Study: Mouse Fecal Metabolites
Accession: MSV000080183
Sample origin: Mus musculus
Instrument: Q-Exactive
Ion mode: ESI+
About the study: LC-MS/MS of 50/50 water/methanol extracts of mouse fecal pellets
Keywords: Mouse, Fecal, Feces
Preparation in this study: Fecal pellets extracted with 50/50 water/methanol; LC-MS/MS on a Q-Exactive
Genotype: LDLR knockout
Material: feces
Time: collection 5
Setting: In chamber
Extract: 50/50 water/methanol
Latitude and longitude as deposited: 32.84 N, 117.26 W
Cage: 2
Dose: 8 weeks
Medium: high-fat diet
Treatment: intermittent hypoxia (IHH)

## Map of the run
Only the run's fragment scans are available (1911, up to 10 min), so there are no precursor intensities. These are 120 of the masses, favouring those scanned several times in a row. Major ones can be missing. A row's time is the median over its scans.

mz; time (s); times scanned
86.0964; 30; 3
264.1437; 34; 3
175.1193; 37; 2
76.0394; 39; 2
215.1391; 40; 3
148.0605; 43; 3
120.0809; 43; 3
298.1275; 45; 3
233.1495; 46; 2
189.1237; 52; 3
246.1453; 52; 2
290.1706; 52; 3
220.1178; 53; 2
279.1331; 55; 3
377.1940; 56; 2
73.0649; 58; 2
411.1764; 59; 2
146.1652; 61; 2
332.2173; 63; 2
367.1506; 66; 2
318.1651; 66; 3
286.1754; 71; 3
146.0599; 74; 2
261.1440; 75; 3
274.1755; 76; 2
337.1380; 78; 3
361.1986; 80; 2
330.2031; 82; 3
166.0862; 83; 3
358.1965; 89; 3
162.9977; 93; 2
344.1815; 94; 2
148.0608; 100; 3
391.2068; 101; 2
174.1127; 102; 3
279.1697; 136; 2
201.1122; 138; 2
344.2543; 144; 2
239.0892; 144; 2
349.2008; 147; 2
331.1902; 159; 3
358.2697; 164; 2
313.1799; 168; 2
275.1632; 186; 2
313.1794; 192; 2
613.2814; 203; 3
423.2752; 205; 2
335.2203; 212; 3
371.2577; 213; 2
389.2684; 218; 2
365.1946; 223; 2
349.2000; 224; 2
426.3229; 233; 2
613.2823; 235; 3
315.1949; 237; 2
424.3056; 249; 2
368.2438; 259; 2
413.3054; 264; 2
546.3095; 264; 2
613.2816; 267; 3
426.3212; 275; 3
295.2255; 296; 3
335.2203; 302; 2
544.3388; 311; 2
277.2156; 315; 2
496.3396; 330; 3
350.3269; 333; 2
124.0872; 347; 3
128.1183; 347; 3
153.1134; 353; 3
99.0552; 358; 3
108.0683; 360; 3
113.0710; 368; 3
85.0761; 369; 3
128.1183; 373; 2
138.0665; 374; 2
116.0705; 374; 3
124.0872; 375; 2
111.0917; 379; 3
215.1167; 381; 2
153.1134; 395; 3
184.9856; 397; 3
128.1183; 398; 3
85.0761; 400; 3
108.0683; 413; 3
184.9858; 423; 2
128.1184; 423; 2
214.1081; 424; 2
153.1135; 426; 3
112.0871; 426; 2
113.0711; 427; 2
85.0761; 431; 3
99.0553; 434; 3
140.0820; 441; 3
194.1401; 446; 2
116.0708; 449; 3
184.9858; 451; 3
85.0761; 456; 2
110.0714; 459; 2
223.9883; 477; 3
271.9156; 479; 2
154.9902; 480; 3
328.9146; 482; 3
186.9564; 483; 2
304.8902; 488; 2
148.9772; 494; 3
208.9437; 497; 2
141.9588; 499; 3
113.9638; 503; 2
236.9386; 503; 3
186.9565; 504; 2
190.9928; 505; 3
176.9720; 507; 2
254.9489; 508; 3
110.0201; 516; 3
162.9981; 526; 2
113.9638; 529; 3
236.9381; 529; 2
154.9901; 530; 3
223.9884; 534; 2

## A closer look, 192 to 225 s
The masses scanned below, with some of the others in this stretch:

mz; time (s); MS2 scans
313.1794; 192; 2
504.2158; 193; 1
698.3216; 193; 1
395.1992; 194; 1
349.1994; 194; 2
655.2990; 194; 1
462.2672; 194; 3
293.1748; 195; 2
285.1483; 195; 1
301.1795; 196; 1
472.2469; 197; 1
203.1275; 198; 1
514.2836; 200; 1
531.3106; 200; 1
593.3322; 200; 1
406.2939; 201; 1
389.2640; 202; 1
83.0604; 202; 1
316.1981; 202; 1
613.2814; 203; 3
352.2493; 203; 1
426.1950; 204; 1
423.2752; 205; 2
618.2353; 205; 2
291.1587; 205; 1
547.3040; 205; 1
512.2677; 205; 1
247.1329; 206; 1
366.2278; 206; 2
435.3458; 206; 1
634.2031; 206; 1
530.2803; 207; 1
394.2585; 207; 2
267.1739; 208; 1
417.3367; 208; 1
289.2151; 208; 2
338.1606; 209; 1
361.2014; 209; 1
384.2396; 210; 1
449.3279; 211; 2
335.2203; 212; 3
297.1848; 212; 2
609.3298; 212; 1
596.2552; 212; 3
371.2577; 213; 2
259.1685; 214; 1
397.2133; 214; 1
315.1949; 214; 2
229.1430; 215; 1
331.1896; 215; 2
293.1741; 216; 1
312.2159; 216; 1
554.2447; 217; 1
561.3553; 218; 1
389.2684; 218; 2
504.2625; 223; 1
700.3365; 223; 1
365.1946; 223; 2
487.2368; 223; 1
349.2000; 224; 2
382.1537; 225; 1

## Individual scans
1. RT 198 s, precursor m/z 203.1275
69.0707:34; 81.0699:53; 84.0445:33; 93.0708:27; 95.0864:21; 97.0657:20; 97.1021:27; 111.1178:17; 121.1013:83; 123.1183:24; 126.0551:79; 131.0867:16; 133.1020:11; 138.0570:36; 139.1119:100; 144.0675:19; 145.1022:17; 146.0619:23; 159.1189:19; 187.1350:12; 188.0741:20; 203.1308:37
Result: C10H19O4+; most likely C10H18O4 as [M+H]+. No structure assigned. (p = 0.91).
Possible structures for C10H18O4 [M+H]+ (probability): Sebacic acid, O=C(O)CCCCCCCCC(=O)O: 0.36 | other: 0.64
Assigned peaks: m/z 69.0707 C5H9+ | m/z 81.0699 C6H9+ | m/z 93.0708 C7H9+ | m/z 95.0864 C7H11+ | m/z 97.0657 C6H9O+ | m/z 97.1021 C7H13+ | m/z 111.1178 C8H15+ loss of C2H4O4 | m/z 121.1013 C9H13+ | m/z 131.0867 C10H11+ | m/z 139.1119 C9H15O+ loss of CH2O2 + H2O

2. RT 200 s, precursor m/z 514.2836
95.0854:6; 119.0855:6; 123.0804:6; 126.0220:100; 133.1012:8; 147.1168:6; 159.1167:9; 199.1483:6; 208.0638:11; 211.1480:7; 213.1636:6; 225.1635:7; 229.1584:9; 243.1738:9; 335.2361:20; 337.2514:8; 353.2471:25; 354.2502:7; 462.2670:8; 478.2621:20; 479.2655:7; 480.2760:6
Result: C26H44NO7S+; most likely C26H43NO7S as [M+H]+. No structure assigned. (p = 0.90). Class: Steroids and steroid derivatives.
Possible structures for C26H43NO7S [M+H]+ (probability): 7-oxo-taurodeoxycholate, CC(CCC(=O)NCCS(=O)(=O)O)C1CCC2C3C(=O)CC4CC(O)CCC4(C)C3CC(O)C12C: 0.07 | CC(CCC(=O)NCCS(=O)(=O)O)C1CCC2C3C(=O)C(O)C4CC(O)CCC4(C)C3CCC12C (in silico): 0.06 | other: 0.87
Assigned peaks: m/z 95.0854 C7H11+ | m/z 119.0855 C9H11+ | m/z 123.0804 C8H11O+ | m/z 126.0220 C2H8NO3S+ | m/z 133.1012 C10H13+ | m/z 147.1168 C11H15+ | m/z 159.1167 C12H15+ | m/z 199.1483 C15H19+ | m/z 208.0638 C7H14NO4S+ | m/z 211.1480 C16H19+ | m/z 213.1636 C16H21+ | m/z 225.1635 C17H21+ | m/z 229.1584 C16H21O+ | m/z 243.1738 C17H23O+ | m/z 335.2361 C24H31O+ | m/z 337.2514 C24H33O+ | m/z 353.2471 C24H33O2+ | m/z 478.2621 C26H40NO5S+ loss of 2 H2O

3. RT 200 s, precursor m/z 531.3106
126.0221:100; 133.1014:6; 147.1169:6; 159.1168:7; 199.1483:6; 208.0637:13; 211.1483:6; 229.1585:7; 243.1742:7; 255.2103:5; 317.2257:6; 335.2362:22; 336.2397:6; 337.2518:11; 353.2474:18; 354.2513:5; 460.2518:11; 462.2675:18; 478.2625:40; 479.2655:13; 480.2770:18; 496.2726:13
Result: Appears at about the same time as scan 2, and the two masses fit one molecule, C26H43NO7S, as [M+H]+ there and [M+NH4]+ here. So this ion is probably C26H47N2O7S+.
Possible structures for C26H43NO7S [M+NH4]+ (probability): CC(CCC(=O)NCCS(=O)(=O)O)C1CCC2C3C(=O)C(O)C4CC(O)CCC4(C)C3CCC12C (in silico): 0.14 | other: 0.86
Assigned peaks: m/z 126.0221 C2H8NO3S+ | m/z 133.1014 C10H13+ | m/z 147.1169 C11H15+ | m/z 159.1168 C12H15+ | m/z 199.1483 C15H19+ | m/z 208.0637 C7H14NO4S+ | m/z 211.1483 C16H19+ | m/z 229.1585 C16H21O+ | m/z 243.1742 C17H23O+ | m/z 255.2103 C19H27+ | m/z 460.2518 C26H38NO4S+ | m/z 478.2625 C26H40NO5S+ loss of 2 H2O + NH3 | m/z 496.2726 C26H42NO6S+ loss of H2O + NH3

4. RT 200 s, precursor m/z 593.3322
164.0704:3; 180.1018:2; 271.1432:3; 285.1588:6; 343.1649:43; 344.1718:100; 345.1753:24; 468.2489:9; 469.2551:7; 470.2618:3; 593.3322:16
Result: C33H45N4O6+; most likely C33H44N4O6 as [M+H]+. No structure assigned. (p = 0.74). Class: Tetrapyrroles and derivatives.
Possible structures for C33H44N4O6 [M+H]+ (probability): CCC1=C(C)C(Cc2[nH]c(C=C3N=C(CC4NC(=O)C(C)C4CC)C(C)=C3CCC(=O)O)c(CCC(=O)O)c2C)NC1=O (in silico): 0.16 | other: 0.84
Assigned peaks: m/z 285.1588 C17H21N2O2+ | m/z 343.1649 C19H23N2O4+ | m/z 468.2489 C26H34N3O5+ | m/z 469.2551 C28H37O6+ | m/z 593.3322 C33H45N4O6+ precursor

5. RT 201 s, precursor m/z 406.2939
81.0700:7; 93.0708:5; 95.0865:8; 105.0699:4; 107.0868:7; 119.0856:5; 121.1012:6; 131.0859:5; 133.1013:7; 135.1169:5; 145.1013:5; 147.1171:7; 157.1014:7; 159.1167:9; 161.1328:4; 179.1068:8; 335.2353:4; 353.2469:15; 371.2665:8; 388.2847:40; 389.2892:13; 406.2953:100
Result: C24H40NO4+; most likely C24H39NO4 as [M+H]+. No structure assigned. (p = 0.76). Class: Steroids and steroid derivatives. This scan alone may not settle the call.
Assigned peaks: m/z 81.0700 C6H9+ | m/z 93.0708 C7H9+ | m/z 95.0865 C7H11+ | m/z 105.0699 C8H9+ | m/z 107.0868 C8H11+ | m/z 119.0856 C9H11+ | m/z 121.1012 C9H13+ | m/z 131.0859 C10H11+ | m/z 133.1013 C10H13+ | m/z 135.1169 C10H15+ | m/z 145.1013 C11H13+ | m/z 147.1171 C11H15+ | m/z 157.1014 C12H13+ | m/z 159.1167 C12H15+ | m/z 161.1328 C12H17+ | m/z 179.1068 C11H15O2+ | m/z 335.2353 C24H31O+ | m/z 353.2469 C24H33O2+ loss of 2 H2O + NH3 | m/z 388.2847 C24H38NO3+ loss of H2O | m/z 406.2953 C24H40NO4+ precursor

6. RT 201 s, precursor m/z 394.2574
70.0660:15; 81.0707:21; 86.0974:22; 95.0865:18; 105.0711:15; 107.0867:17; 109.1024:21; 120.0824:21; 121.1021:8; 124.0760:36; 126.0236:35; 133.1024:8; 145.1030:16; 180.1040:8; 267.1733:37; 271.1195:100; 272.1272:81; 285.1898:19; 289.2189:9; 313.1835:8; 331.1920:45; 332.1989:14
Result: Tentative composition C22H36NO5+. Some main peaks are unassigned, so the spectrum may be mixed.

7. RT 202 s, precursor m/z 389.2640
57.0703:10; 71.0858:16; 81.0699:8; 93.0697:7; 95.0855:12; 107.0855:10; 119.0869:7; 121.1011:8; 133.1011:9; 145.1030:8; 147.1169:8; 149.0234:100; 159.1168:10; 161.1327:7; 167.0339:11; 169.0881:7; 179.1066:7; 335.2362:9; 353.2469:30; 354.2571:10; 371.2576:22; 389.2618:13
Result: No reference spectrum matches. No confident formula. By mass alone: 161.1327 C12H17+, 159.1168 C12H15+, 147.1169 C11H15+, 133.1011 C10H13+, 121.1011 C9H13+, 107.0855 C8H11+, 95.0855 C7H11+, 93.0697 C7H9+, 81.0699 C6H9+, 71.0858 C5H11+, 57.0703 C4H9+.

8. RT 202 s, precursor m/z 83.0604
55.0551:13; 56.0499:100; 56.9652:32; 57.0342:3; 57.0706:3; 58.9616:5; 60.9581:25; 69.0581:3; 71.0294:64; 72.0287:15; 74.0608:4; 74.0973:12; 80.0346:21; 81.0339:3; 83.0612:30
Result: The ion is C4H7N2+. This scan alone may not settle the call. Some main peaks are unassigned, so the spectrum may be mixed.

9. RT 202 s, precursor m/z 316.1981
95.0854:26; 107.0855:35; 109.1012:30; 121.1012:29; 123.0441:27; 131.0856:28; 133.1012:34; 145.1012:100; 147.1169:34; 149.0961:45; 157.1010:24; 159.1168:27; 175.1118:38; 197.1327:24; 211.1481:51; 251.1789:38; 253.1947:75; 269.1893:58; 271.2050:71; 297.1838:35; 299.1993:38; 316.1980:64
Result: Tentative composition C20H27O3+. The selected precursor is its M+1 isotope peak. (p = 0.58)

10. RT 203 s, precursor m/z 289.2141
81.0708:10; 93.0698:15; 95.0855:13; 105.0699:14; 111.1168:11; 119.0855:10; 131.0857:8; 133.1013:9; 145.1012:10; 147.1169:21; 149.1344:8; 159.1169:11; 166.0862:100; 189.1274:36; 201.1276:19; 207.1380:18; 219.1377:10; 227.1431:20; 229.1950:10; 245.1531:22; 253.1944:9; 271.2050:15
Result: Tentative composition C19H29O2+. This scan alone may not settle the call. (p = 0.63).
Assigned peaks: m/z 81.0708 C6H9+ | m/z 93.0698 C7H9+ | m/z 95.0855 C7H11+ | m/z 105.0699 C8H9+ | m/z 111.1168 C8H15+ | m/z 119.0855 C9H11+ | m/z 131.0857 C10H11+ | m/z 133.1013 C10H13+ | m/z 145.1012 C11H13+ | m/z 147.1169 C11H15+ | m/z 159.1169 C12H15+ | m/z 189.1274 C13H17O+ | m/z 201.1276 C14H17O+ loss of C5H12O | m/z 207.1380 C13H19O2+ loss of C6H10 | m/z 219.1377 C14H19O2+ loss of C5H10 | m/z 227.1431 C16H19O+ | m/z 229.1950 C17H25+ loss of C2H4O2 | m/z 245.1531 C16H21O2+ loss of C3H8 | m/z 253.1944 C19H25+ loss of 2 H2O | m/z 271.2050 C19H27O+ loss of H2O

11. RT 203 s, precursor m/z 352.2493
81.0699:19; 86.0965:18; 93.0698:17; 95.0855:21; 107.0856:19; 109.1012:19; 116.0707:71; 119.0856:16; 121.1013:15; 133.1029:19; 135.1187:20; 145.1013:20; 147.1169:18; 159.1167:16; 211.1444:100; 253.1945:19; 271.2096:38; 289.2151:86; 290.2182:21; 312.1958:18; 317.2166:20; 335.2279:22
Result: Tentative composition C20H34NO4+. (p = 0.58).
Assigned peaks: m/z 81.0699 C6H9+ | m/z 93.0698 C7H9+ | m/z 95.0855 C7H11+ | m/z 107.0856 C8H11+ | m/z 109.1012 C8H13+ | m/z 119.0856 C9H11+ | m/z 121.1013 C9H13+ | m/z 145.1013 C11H13+ | m/z 147.1169 C11H15+ | m/z 159.1167 C12H15+ | m/z 253.1945 C19H25+ | m/z 289.2151 C19H29O2+ loss of CH5NO2

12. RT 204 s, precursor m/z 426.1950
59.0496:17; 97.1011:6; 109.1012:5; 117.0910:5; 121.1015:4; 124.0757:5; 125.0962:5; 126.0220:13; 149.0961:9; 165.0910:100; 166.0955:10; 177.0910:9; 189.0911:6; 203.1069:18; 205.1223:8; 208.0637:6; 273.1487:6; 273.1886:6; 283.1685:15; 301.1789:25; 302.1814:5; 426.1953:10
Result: C21H32NO6S+; most likely C21H31NO6S as [M+H]+. No structure assigned. (p = 0.82).
Assigned peaks: m/z 59.0496 C3H7O+ | m/z 97.1011 C7H13+ | m/z 109.1012 C8H13+ | m/z 117.0910 C6H13O2+ | m/z 121.1015 C9H13+ | m/z 124.0757 C7H10NO+ | m/z 125.0962 C8H13O+ | m/z 126.0220 C2H8NO3S+ | m/z 149.0961 C10H13O+ | m/z 165.0910 C10H13O2+ | m/z 177.0910 C11H13O2+ | m/z 189.0911 C12H13O2+ | m/z 203.1069 C13H15O2+ | m/z 205.1223 C13H17O2+ | m/z 208.0637 C7H14NO4S+ | m/z 273.1487 C17H21O3+ | m/z 273.1886 C15H29O2S+ | m/z 283.1685 C19H23O2+ | m/z 301.1789 C19H25O3+ | m/z 426.1953 C21H32NO6S+ precursor

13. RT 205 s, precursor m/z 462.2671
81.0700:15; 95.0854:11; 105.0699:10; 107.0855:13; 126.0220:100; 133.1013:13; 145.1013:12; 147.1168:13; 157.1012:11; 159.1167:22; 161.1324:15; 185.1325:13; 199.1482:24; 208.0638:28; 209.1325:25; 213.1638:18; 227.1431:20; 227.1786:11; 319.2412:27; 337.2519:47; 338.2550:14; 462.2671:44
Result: Tentative composition C26H40NO4S+. (p = 0.64).
Assigned peaks: m/z 81.0700 C6H9+ | m/z 95.0854 C7H11+ | m/z 105.0699 C8H9+ | m/z 107.0855 C8H11+ | m/z 126.0220 C2H8NO3S+ | m/z 133.1013 C10H13+ | m/z 145.1013 C11H13+ | m/z 147.1168 C11H15+ | m/z 157.1012 C12H13+ | m/z 159.1167 C12H15+ | m/z 161.1324 C12H17+ | m/z 185.1325 C14H17+ | m/z 199.1482 C15H19+ | m/z 208.0638 C7H14NO4S+ | m/z 209.1325 C16H17+ | m/z 213.1638 C16H21+ | m/z 227.1431 C16H19O+ | m/z 227.1786 C17H23+ | m/z 319.2412 C24H31+ | m/z 337.2519 C24H33O+ | m/z 462.2671 C26H40NO4S+ precursor

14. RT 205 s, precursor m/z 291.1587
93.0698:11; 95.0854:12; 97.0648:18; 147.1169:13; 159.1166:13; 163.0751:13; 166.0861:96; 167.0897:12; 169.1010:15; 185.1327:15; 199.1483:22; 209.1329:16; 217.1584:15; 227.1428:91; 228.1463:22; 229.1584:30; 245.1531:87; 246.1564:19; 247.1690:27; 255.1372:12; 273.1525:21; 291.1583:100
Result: C17H23O4+; most likely C17H22O4 as [M+H]+. No structure assigned. (p = 0.71).
Assigned peaks: m/z 93.0698 C7H9+ | m/z 95.0854 C7H11+ | m/z 97.0648 C6H9O+ | m/z 147.1169 C11H15+ | m/z 159.1166 C12H15+ | m/z 163.0751 C10H11O2+ | m/z 169.1010 C13H13+ | m/z 185.1327 C14H17+ | m/z 199.1483 C15H19+ loss of C2H4O4 | m/z 209.1329 C16H17+ | m/z 217.1584 C15H21O+ loss of C2H2O3 | m/z 227.1428 C16H19O+ loss of CH2O2 + H2O | m/z 229.1584 C16H21O+ loss of CH2O3 | m/z 245.1531 C16H21O2+ loss of CH2O2 | m/z 247.1690 C16H23O2+ loss of CO2 | m/z 255.1372 C17H19O2+ loss of 2 H2O | m/z 291.1583 C17H23O4+ precursor

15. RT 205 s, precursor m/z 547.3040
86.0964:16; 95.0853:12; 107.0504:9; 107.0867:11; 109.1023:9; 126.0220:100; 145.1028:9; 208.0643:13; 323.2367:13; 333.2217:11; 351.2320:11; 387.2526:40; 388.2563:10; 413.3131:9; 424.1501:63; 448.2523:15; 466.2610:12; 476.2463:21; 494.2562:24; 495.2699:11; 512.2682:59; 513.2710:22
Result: Tentative composition C26H47N2O8S+. Another ion of the same compound would help confirm this. (p = 0.72).
Assigned peaks: m/z 86.0964 C5H12N+ | m/z 95.0853 C7H11+ | m/z 107.0504 C7H7O+ | m/z 107.0867 C8H11+ | m/z 109.1023 C8H13+ | m/z 126.0220 C2H8NO3S+ | m/z 208.0643 C7H14NO4S+ | m/z 387.2526 C24H35O4+ | m/z 448.2523 C25H38NO4S+ | m/z 466.2610 C25H40NO5S+ | m/z 476.2463 C26H38NO5S+ | m/z 494.2562 C26H40NO6S+ loss of 2 H2O + NH3 | m/z 495.2699 C22H43N2O8S+ loss of C4H4 | m/z 512.2682 C26H42NO7S+ loss of H2O + NH3

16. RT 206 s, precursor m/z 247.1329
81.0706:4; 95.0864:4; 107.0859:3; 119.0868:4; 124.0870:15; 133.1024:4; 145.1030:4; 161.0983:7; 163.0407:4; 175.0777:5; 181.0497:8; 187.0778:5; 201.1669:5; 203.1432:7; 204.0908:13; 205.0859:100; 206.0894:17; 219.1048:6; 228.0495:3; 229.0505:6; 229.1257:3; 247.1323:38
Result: The ion is C15H19O3+. (p = 1.00).
Assigned peaks: m/z 81.0706 C6H9+ | m/z 95.0864 C7H11+ | m/z 119.0868 C9H11+ | m/z 203.1432 C14H19O+ loss of CO2 | m/z 205.0859 C12H13O3+ loss of C3H6 | m/z 247.1323 C15H19O3+ precursor

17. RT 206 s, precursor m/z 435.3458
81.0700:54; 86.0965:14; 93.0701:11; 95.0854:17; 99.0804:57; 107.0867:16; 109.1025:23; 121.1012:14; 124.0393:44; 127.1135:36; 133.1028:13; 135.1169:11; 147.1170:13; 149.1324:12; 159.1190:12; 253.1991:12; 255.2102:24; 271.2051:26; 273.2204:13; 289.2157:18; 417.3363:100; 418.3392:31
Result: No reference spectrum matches. No confident formula. Losses from the precursor: H2O to 417.3363. By mass alone: 149.1324 C11H17+, 147.1170 C11H15+, 135.1169 C10H15+, 121.1012 C9H13+, 109.1025 C8H13+, 107.0867 C8H11+, 95.0854 C7H11+, 93.0701 C7H9+, 86.0965 C5H12N+, 81.0700 C6H9+.

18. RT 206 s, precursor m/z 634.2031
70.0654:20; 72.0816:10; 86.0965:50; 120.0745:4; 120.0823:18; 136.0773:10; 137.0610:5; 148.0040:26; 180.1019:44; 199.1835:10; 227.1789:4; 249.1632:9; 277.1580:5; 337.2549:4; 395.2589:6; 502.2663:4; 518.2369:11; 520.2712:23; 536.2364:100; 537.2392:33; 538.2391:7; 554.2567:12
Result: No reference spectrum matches. No confident formula. By mass alone: 86.0965 C5H12N+, 72.0816 C4H10N+, 70.0654 C4H8N+. Commonly read as 86.0965 (leucine or isoleucine immonium), 70.0654 (proline immonium), though other structures fit.

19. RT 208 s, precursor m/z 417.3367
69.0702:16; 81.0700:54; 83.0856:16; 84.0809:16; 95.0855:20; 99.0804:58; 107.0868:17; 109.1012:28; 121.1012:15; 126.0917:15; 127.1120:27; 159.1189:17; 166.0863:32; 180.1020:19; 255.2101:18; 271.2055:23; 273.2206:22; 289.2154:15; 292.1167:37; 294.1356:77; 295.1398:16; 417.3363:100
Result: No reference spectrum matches. No confident formula. By mass alone: 121.1012 C9H13+, 109.1012 C8H13+, 107.0868 C8H11+, 95.0855 C7H11+, 84.0809 C5H10N+, 83.0856 C6H11+, 81.0700 C6H9+, 69.0702 C5H9+. Commonly read as 84.0809 (lysine or pipecolate immonium), though other structures fit.

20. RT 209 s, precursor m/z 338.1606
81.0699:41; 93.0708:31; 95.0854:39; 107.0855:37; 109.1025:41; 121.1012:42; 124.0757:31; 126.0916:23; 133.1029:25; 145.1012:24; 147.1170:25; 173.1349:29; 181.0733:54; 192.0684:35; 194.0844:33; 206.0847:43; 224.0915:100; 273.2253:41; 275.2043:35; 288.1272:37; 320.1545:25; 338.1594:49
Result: The ion is C17H24NO6+.

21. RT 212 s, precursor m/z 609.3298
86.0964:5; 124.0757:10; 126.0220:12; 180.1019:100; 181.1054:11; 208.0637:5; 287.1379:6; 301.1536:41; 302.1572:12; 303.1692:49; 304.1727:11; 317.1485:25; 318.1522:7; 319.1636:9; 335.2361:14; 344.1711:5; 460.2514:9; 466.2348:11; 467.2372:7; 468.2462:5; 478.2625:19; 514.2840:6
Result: C33H45N4O7+; most likely C33H44N4O7 as [M+H]+. No structure assigned. This scan alone may not settle the call. (p = 0.76).
Assigned peaks: m/z 86.0964 C5H12N+ | m/z 124.0757 C7H10NO+ | m/z 180.1019 C10H14NO2+ | m/z 287.1379 C16H19N2O3+ | m/z 301.1536 C17H21N2O3+ | m/z 303.1692 C17H23N2O3+ | m/z 317.1485 C17H21N2O4+ | m/z 335.2361 C24H31O+ | m/z 344.1711 C16H26NO7+ | m/z 468.2462 C26H34N3O5+

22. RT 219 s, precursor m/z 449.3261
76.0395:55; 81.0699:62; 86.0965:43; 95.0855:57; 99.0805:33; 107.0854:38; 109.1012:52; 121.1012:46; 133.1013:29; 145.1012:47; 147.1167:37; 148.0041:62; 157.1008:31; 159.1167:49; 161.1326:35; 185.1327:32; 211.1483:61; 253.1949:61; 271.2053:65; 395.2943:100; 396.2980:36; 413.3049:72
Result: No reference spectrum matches. No confident formula. Losses from the precursor: 2 H2O to 413.3049, 3 H2O to 395.2943. By mass alone: 161.1326 C12H17+, 159.1167 C12H15+, 157.1008 C12H13+, 147.1167 C11H15+, 145.1012 C11H13+, 133.1013 C10H13+, 121.1012 C9H13+, 109.1012 C8H13+, 107.0854 C8H11+, 95.0855 C7H11+, 86.0965 C5H12N+, 81.0699 C6H9+, 76.0395 C2H6NO2+. Commonly read as 86.0965 (leucine or isoleucine immonium), though other structures fit.

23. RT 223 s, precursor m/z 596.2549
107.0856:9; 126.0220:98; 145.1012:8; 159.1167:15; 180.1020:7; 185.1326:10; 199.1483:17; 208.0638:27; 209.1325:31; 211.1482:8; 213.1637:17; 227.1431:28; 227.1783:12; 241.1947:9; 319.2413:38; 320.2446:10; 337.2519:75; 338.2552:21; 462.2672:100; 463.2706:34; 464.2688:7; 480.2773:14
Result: Tentatively 3-Sulfocholyltaurine, CC(CCC(=O)NCCS(=O)(=O)O)C1CCC2C3C(O)CC4CC(OS(=O)(=O)O)CCC4(C)C3CC(O)C12C or a related isomer (C26H45NO10S2, [M+H]+). (p = 0.52). Class: Steroids and steroid derivatives.
Possible structures for C26H45NO10S2 [M+H]+ (probability): 3-Sulfocholyltaurine, CC(CCC(=O)NCCS(=O)(=O)O)C1CCC2C3C(O)CC4CC(OS(=O)(=O)O)CCC4(C)C3CC(O)C12C: 0.40 | CC(CCC(=O)NCCS(=O)(=O)O)C1CCC2C3C(OS(=O)(=O)O)CC4CC(O)CCC4(C)C3CC(O)C12C: 0.13 | CC(CCC(=O)NCCS(=O)(=O)O)C1CCC2C3C(OS(=O)(=O)O)C(O)C4CC(O)CCC4(C)C3CCC12C: 0.06 | other: 0.41
Assigned peaks: m/z 107.0856 C8H11+ | m/z 126.0220 C2H8NO3S+ | m/z 145.1012 C11H13+ | m/z 159.1167 C12H15+ | m/z 180.1020 C10H14NO2+ | m/z 185.1326 C14H17+ | m/z 199.1483 C15H19+ | m/z 208.0638 C7H14NO4S+ | m/z 209.1325 C16H17+ | m/z 211.1482 C16H19+ | m/z 213.1637 C16H21+ | m/z 227.1431 C16H19O+ | m/z 227.1783 C17H23+ | m/z 241.1947 C18H25+ | m/z 319.2413 C24H31+ | m/z 337.2519 C24H33O+ | m/z 480.2773 C22H42NO10+

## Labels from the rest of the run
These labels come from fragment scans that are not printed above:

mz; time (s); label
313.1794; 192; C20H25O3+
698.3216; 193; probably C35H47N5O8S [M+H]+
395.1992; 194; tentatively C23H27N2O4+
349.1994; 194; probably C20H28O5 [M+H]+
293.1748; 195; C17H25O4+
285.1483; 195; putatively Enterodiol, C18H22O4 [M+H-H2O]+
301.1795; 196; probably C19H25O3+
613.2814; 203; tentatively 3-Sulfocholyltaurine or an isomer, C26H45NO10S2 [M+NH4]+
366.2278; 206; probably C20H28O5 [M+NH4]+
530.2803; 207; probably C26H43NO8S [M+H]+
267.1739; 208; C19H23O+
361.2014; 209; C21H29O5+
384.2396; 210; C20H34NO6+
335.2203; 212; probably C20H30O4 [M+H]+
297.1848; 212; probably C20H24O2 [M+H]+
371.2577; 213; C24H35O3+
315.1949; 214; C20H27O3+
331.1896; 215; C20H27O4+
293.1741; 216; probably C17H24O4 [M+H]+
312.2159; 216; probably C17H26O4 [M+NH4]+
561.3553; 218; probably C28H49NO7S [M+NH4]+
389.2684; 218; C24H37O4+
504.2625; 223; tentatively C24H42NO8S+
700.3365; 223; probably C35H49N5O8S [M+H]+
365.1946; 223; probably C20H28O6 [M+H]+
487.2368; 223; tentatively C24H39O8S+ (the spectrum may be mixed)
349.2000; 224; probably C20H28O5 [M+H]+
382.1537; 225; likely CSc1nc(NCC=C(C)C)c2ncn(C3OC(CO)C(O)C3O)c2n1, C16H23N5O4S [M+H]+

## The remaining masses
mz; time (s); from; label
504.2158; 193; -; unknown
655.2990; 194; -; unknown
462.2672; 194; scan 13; tentatively C26H40NO4S+
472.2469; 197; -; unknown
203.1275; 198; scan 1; probably C10H18O4 [M+H]+
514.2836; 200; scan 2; probably C26H43NO7S [M+H]+
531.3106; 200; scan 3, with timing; probably [M+NH4]+ of the molecule that gives 514.2836 (C26H43NO7S)
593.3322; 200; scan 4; probably C33H44N4O6 [M+H]+
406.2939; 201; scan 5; probably C24H39NO4 [M+H]+
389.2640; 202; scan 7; unknown
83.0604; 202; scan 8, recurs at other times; probably C4H7N2+ (the spectrum may be mixed) (perhaps background, or a peak's tail)
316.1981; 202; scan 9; perhaps an isotope peak of C20H27O3+
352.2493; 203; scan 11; tentatively C20H34NO4+
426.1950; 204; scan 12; probably C21H31NO6S [M+H]+
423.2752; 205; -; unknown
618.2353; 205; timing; probably [M+Na]+ of the molecule that gives 613.2814 (tentatively 3-Sulfocholyltaurine or an isomer)
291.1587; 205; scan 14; probably C17H22O4 [M+H]+
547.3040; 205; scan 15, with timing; probably [M+NH4]+ of the molecule that gives 530.2803 (C26H43NO8S)
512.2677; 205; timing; probably [M+H-H2O]+ of the molecule that gives 530.2803 (C26H43NO8S)
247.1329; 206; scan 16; C15H19O3+
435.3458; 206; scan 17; unknown
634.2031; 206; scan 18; unknown
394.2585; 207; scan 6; tentatively C22H36NO5+ (the spectrum may be mixed)
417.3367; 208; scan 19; unknown
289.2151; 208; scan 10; tentatively C19H29O2+
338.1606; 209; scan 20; probably C17H24NO6+
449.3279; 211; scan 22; unknown
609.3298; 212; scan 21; probably C33H44N4O7 [M+H]+
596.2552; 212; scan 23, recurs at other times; tentatively 3-Sulfocholyltaurine or an isomer, C26H45NO10S2 [M+H]+ (perhaps background, or a peak's tail)
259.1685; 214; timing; probably [M+H-2H2O]+ of the molecule that gives 312.2159 (C17H26O4)
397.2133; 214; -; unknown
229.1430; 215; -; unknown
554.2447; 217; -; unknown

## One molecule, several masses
- At 200 s, 2 masses probably come from one molecule, C26H43NO7S: 514.2836 [M+H]+ and 531.3106 [M+NH4]+.
- At 203 s, 2 masses probably come from one molecule, tentatively 3-Sulfocholyltaurine or an isomer (C26H45NO10S2): 613.2814 [M+NH4]+ and 618.2353 [M+Na]+.
- At 207 s, 3 masses probably come from one molecule, C26H43NO8S: 530.2803 [M+H]+, 547.3040 [M+NH4]+ and 512.2677 [M+H-H2O]+.
- At 216 s, 2 masses probably come from one molecule, C17H26O4: 312.2159 [M+NH4]+ and 259.1685 [M+H-2H2O]+.